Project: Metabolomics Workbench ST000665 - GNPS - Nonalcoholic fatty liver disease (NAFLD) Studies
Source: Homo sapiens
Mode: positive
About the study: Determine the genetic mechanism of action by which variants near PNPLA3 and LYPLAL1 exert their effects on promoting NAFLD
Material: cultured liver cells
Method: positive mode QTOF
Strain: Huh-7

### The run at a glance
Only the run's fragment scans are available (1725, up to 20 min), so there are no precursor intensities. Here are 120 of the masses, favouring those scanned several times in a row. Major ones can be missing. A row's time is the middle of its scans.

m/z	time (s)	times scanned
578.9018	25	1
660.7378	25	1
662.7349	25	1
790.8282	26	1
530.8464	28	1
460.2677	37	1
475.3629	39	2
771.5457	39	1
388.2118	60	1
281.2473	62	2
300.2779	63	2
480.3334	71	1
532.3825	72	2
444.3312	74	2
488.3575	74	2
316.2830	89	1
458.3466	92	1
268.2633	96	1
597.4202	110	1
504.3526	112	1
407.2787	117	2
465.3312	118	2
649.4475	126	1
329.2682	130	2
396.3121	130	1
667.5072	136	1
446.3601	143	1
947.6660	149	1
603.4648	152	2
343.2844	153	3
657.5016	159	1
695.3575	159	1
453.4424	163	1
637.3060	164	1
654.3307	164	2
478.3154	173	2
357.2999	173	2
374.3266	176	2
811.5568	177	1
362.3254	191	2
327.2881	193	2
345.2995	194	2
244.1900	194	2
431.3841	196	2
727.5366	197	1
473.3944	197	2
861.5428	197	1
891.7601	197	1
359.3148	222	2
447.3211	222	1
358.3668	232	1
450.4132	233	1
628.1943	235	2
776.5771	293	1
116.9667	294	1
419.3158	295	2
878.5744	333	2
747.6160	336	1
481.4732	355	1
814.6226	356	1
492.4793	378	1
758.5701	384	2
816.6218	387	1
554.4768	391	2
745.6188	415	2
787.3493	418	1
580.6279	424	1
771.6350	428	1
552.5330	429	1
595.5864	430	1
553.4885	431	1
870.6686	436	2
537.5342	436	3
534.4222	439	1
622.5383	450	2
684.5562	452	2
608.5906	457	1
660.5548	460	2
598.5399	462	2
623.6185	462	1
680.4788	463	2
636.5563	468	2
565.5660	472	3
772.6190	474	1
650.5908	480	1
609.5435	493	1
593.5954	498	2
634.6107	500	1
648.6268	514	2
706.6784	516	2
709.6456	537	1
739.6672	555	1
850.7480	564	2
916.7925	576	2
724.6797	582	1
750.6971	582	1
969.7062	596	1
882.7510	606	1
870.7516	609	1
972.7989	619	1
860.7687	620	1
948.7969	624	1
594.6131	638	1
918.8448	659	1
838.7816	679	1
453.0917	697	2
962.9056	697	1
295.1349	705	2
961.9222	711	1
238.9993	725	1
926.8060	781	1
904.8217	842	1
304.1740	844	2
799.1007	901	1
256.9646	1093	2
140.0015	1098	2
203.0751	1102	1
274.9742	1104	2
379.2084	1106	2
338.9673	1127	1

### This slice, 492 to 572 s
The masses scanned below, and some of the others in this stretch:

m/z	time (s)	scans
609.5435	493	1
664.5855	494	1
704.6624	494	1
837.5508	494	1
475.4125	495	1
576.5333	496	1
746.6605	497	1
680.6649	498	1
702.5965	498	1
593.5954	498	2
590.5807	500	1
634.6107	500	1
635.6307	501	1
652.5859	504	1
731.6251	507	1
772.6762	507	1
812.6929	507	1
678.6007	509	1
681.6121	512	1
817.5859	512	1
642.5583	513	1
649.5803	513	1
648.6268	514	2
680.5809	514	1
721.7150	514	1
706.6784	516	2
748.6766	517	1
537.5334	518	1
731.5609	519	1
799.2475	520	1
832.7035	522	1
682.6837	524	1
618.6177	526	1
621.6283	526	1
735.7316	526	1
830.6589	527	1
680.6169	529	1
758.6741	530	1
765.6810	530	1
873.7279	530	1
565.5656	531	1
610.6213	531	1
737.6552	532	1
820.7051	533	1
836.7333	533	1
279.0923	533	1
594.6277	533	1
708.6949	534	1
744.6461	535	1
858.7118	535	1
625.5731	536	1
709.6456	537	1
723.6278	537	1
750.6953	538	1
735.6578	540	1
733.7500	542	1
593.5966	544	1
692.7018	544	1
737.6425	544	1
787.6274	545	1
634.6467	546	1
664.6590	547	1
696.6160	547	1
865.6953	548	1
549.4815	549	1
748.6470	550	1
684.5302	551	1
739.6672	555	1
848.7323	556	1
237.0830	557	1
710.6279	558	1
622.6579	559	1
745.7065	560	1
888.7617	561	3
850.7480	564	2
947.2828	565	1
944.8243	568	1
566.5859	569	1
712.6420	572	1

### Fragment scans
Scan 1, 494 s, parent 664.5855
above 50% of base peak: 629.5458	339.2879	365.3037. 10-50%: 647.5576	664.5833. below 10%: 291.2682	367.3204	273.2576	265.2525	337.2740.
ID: Composition C41H78NO5+; not identified further.

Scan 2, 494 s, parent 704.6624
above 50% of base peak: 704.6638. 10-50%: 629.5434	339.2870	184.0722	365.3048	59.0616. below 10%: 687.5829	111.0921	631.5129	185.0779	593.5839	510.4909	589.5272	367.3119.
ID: By mass alone: 111.0921 C6H11N2+, 59.0616 C2H7N2+. Formula: undetermined. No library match.

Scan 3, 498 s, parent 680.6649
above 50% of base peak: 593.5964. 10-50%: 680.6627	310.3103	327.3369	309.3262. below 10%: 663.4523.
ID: Formula candidates: C42H86N3O3+ 0.66. The first would be C42H85N3O3 as [M+H]+. Under C42H86N3O3+: assigned product ions: 593.5964 C38H77N2O2+, 327.3369 C20H43N2O+, 310.3103 C20H40NO+, 309.3262 C20H41N2+. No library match.

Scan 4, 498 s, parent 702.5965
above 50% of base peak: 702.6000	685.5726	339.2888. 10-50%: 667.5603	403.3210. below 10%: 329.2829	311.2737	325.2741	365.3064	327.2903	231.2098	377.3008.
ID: Composition C44H80NO5+; not identified further.

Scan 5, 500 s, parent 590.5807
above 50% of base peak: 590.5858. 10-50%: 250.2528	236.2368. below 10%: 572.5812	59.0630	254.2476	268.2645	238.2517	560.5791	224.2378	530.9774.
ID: A weak lead: Cer 39:1;O2, C39H77NO3, [M+H-H2O]+. Confidence 0.55.
Peaks:
590.5858: C39H76NO2+ (precursor)
572.5812: C39H74NO+ loss of H2O
560.5791: C38H74NO+ loss of CH2O
268.2645: C17H34NO+
254.2476: C16H32NO+
250.2528: C17H32N+
236.2368: C16H30N+
224.2378: C15H30N+

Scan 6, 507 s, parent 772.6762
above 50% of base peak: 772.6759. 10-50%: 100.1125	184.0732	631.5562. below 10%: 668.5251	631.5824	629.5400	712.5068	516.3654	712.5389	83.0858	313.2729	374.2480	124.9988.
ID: By mass alone: 100.1125 C6H14N+, 83.0858 C6H11+. Formula: undetermined. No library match.

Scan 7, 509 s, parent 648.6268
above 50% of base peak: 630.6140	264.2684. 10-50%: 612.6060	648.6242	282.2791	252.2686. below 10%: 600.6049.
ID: ceramide; Cer 18:1;O2/24:1; C42H81NO3; [M+H]+. Double-bond positions are not determined.
Peaks:
648.6242: C42H82NO3+ (precursor)
612.6060: C42H78NO+ loss of 2 H2O
282.2791: C18H36NO+
264.2684: C18H34N+
252.2686: C17H34N+

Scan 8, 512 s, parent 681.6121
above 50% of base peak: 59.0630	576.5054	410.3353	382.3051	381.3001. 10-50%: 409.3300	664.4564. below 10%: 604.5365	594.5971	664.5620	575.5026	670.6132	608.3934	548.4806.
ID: Composition C41H81N2O5+; not identified further. Another ion of the same compound would help confirm this.

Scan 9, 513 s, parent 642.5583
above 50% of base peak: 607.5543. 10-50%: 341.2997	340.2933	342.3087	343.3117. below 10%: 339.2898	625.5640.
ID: Tentative composition C40H77KNO2+. Another ion of the same compound would help confirm this. Much of the strong signal is not assigned to this ion.

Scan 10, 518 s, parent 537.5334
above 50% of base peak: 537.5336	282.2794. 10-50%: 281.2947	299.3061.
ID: [M+H]+ of C34H68N2O2; probably N-[2-(hexadecanoylamino)ethyl]hexadecanamide, CCCCCCCCCCCCCCCC(=O)NCCNC(=O)CCCCCCCCCCCCCCC or a near isomer. Confidence 0.73. Likely class: Fatty Acyls.
Peaks:
537.5336: C34H69N2O2+ (precursor)
299.3061: C18H39N2O+
282.2794: C18H36NO+
281.2947: C18H37N2+

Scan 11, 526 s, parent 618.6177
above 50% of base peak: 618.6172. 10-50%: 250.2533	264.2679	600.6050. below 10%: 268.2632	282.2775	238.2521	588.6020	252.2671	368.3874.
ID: Composition C41H80NO2+; not identified further. Confidence 1.00. Likely class: Sphingolipids.
Peaks:
618.6172: C41H80NO2+ (precursor)
368.3874: C24H50NO+
268.2632: C17H34NO+
264.2679: C18H34N+
250.2533: C17H32N+
238.2521: C16H32N+

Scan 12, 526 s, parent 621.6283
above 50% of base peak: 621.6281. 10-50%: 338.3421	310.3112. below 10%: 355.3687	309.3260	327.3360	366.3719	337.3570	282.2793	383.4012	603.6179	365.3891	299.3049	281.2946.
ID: C40H81N2O2+; most likely C40H80N2O2 as [M+H]+. No structure assigned. Confidence 0.99.
Peaks:
621.6281: C40H81N2O2+ (precursor)
603.6179: C40H79N2O+ loss of H2O
383.4012: C24H51N2O+
366.3719: C24H48NO+
365.3891: C24H49N2+
355.3687: C22H47N2O+
338.3421: C22H44NO+
337.3570: C22H45N2+
327.3360: C20H43N2O+
310.3112: C20H40NO+
309.3260: C20H41N2+
299.3049: C18H39N2O+
282.2793: C18H36NO+
281.2946: C18H37N2+
Ranked candidates for C40H80N2O2 [M+H]+:
CCCCCCCCCCCCCCCCCCCC(=O)NCCNC(=O)CCCCCCCCCCCCCCCCC (in silico), p=0.21
other, p=0.79

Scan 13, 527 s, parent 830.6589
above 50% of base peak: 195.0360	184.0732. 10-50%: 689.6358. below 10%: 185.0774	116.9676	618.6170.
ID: Formula only (level 4): ion C47H93NO8P+; adduct uncertain.
Peaks:
618.6170: C41H80NO2+
184.0732: C5H15NO4P+

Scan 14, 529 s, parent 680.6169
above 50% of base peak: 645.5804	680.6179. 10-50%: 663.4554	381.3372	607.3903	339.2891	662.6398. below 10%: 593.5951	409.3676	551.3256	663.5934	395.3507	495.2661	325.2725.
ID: C42H82NO5+; most likely C42H78O5 as [M+NH4]+. No structure assigned. Confidence 0.97. Likely class: Glycerolipids.
Peaks:
680.6179: C42H82NO5+ (precursor)
663.5934: C42H79O5+ loss of NH3
645.5804: C42H77O4+ loss of H2O + NH3
409.3676: C26H49O3+
395.3507: C25H47O3+
381.3372: C24H45O3+
339.2891: C21H39O3+
325.2725: C20H37O3+

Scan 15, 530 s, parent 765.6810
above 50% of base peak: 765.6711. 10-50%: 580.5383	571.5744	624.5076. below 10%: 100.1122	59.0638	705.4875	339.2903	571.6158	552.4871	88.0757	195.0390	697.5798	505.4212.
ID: By mass alone: 100.1122 C6H14N+, 88.0757 C4H10NO+. Formula: undetermined. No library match.

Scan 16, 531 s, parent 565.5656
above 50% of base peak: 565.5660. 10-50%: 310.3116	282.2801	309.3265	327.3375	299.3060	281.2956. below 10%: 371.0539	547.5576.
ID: Composition C36H73N2O2+; not identified further. Confidence 1.00. Likely class: Fatty Acyls.
Peaks:
565.5660: C36H73N2O2+ (precursor)
547.5576: C36H71N2O+ loss of H2O
327.3375: C20H43N2O+
310.3116: C20H40NO+
309.3265: C20H41N2+
299.3060: C18H39N2O+
282.2801: C18H36NO+
281.2956: C18H37N2+

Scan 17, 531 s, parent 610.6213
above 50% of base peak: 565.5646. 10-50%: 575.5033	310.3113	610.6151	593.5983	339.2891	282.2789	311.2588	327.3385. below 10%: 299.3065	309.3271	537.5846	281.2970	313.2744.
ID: Level 4: C38H80N3O2+.
Peaks:
593.5983: C38H77N2O2+ loss of NH3
565.5646: C36H73N2O2+ loss of C2H7N
327.3385: C20H43N2O+
310.3113: C20H40NO+
309.3271: C20H41N2+
299.3065: C18H39N2O+
282.2789: C18H36NO+
281.2970: C18H37N2+

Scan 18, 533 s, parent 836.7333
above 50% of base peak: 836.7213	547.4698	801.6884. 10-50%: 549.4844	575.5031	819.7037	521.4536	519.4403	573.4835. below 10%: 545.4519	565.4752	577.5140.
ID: Tentative composition C51H98NO7+.

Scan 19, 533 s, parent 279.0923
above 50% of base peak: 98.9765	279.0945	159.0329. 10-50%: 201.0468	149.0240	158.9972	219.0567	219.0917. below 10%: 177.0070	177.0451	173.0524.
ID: Composition C18H16OP+; not identified further. Much of the strong signal is not assigned to this ion.

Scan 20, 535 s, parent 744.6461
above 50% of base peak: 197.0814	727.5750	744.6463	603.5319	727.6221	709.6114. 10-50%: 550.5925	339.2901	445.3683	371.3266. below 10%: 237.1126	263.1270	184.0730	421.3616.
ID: Tentative composition C45H87NNaO5+. Another ion of the same compound would help confirm this. Confidence 0.81.
Peaks:
744.6463: C45H87NNaO5+ (precursor)
727.6221: C45H84NaO5+ loss of NH3
603.5319: C37H72NaO4+ loss of C8H15NO
550.5925: C37H76NO+ loss of C8H11NaO4
445.3683: C27H50NaO3+
237.1126: C13H17O4+
197.0814: C10H13O4+

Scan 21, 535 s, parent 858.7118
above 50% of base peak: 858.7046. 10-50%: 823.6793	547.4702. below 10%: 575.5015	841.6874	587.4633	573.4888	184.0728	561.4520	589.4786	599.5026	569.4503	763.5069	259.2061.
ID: Precursor loses NH3 to 841.6874, H2O + NH3 to 823.6793. Formula: undetermined. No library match.

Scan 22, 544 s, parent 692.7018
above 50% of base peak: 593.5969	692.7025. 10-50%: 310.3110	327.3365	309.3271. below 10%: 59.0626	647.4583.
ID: Formula candidates: C44H90N3O2+ 0.09. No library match.

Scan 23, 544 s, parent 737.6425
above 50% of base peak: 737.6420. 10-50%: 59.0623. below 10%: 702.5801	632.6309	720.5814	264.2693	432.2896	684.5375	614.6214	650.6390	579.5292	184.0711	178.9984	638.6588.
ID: Tentative composition C44H85N2O6+. Another ion of the same compound would help confirm this.

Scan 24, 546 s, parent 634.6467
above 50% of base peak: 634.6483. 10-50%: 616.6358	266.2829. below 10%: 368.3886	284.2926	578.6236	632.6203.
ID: Tentative composition C42H84NO2+. Another ion of the same compound would help confirm this.

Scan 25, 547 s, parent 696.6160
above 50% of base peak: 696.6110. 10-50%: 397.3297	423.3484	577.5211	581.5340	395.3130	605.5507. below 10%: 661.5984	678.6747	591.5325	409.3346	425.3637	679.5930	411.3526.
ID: Tentative composition C42H82NO6+. Confidence 0.90.
Peaks:
696.6110: C42H82NO6+ (precursor)
679.5930: C42H79O6+ loss of NH3
661.5984: C42H79NO4+•
605.5507: C39H73O4+ loss of C3H9NO2
591.5325: C38H71O4+ loss of C4H11NO2
581.5340: C40H69O2+
577.5211: C37H69O4+ loss of C5H13NO2
425.3637: C26H49O4+
423.3484: C26H47O4+
409.3346: C25H45O4+
397.3297: C24H45O4+

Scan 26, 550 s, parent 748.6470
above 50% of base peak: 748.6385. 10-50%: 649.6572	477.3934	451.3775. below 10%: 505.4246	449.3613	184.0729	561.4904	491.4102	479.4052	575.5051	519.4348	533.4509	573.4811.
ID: Formula: undetermined. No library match.

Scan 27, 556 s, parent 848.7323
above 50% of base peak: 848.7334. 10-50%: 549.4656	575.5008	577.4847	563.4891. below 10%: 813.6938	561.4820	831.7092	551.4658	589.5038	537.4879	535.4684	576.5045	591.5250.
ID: Tentative composition C52H98NO7+. Confidence 0.72.
Peaks:
848.7334: C52H98NO7+ (precursor)
831.7092: C52H95O7+ loss of NH3
813.6938: C52H93O6+ loss of H2O + NH3
589.5038: C34H69O7+
577.4847: C36H65O5+
563.4891: C32H67O7+
551.4658: C34H63O5+
537.4879: C34H65O4+

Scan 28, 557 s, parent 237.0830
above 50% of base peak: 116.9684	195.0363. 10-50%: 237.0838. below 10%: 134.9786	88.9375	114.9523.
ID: Likely inorganic or metal-containing ion. Confidence 0.93.

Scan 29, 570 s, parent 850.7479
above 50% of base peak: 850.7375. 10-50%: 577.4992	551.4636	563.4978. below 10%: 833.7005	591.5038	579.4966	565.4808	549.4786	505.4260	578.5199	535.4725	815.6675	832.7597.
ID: Tentative composition C52H100NO7+. This scan alone may not settle the call.

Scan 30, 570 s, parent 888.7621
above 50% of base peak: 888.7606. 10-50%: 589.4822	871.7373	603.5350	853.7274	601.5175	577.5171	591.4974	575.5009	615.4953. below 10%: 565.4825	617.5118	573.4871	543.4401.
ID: C55H102NO7+; most likely C55H98O7 as [M+NH4]+. No structure assigned. Confidence 0.99.
Peaks:
888.7606: C55H102NO7+ (precursor)
871.7373: C55H99O7+ loss of NH3
853.7274: C55H97O6+ loss of H2O + NH3
617.5118: C39H69O5+
603.5350: C39H71O4+
601.5175: C39H69O4+
591.4974: C37H67O5+
589.4822: C37H65O5+
577.5171: C37H69O4+
573.4871: C37H65O4+
565.4825: C35H65O5+
543.4401: C35H59O4+

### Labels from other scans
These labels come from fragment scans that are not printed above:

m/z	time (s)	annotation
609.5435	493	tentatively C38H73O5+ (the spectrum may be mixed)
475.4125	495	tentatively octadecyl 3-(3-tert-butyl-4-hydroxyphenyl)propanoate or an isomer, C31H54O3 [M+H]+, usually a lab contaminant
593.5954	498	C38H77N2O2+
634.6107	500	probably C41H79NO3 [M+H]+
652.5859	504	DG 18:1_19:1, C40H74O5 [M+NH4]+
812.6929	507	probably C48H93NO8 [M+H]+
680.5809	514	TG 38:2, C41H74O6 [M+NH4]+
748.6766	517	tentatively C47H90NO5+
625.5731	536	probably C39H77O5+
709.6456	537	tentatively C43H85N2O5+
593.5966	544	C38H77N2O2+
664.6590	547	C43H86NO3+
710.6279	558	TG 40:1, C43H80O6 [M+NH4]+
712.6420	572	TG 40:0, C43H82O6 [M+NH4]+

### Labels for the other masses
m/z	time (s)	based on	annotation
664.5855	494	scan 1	probably C41H78NO5+
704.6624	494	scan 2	unknown
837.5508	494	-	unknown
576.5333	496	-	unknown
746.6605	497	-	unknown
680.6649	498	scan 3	unknown
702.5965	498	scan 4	probably C44H80NO5+
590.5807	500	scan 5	tentatively Cer 39:1;O2, C39H77NO3 [M+H-H2O]+
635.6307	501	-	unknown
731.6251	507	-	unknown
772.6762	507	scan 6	unknown
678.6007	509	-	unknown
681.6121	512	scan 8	probably C41H81N2O5+
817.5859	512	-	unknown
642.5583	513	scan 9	tentatively C40H77KNO2+ (the spectrum may be mixed)
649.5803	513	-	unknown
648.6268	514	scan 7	Cer 18:1;O2/24:1, C42H81NO3 [M+H]+
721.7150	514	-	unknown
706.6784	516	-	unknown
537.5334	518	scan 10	likely N-[2-(hexadecanoylamino)ethyl]hexadecanamide or an isomer, C34H68N2O2 [M+H]+, usually a lab contaminant
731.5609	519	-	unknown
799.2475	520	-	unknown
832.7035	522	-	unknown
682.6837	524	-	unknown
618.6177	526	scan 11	C41H80NO2+
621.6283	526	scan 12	probably C40H80N2O2 [M+H]+
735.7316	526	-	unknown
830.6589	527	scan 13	C47H93NO8P+
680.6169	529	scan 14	probably C42H78O5 [M+NH4]+
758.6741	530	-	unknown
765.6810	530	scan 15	unknown
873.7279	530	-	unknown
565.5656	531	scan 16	C36H73N2O2+
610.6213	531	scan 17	C38H80N3O2+
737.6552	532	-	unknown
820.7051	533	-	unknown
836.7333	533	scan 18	tentatively C51H98NO7+
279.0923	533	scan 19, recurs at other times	probably C18H16OP+ (the spectrum may be mixed) (perhaps background, or a peak's tail)
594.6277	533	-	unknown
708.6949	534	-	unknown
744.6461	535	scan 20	tentatively C45H87NNaO5+
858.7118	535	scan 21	unknown
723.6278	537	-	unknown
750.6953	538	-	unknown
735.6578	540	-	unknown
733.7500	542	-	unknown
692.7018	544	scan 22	unknown
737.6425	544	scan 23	tentatively C44H85N2O6+
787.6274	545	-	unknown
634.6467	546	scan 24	tentatively C42H84NO2+
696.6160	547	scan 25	tentatively C42H82NO6+
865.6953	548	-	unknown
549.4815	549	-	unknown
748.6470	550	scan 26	unknown
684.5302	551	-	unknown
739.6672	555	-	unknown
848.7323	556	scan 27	tentatively C52H98NO7+
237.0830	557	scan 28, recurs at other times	probably an inorganic or metal-containing ion (perhaps background, or a peak's tail)
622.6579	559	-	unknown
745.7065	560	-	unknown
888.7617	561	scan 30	probably C55H98O7 [M+NH4]+
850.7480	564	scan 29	tentatively C52H100NO7+
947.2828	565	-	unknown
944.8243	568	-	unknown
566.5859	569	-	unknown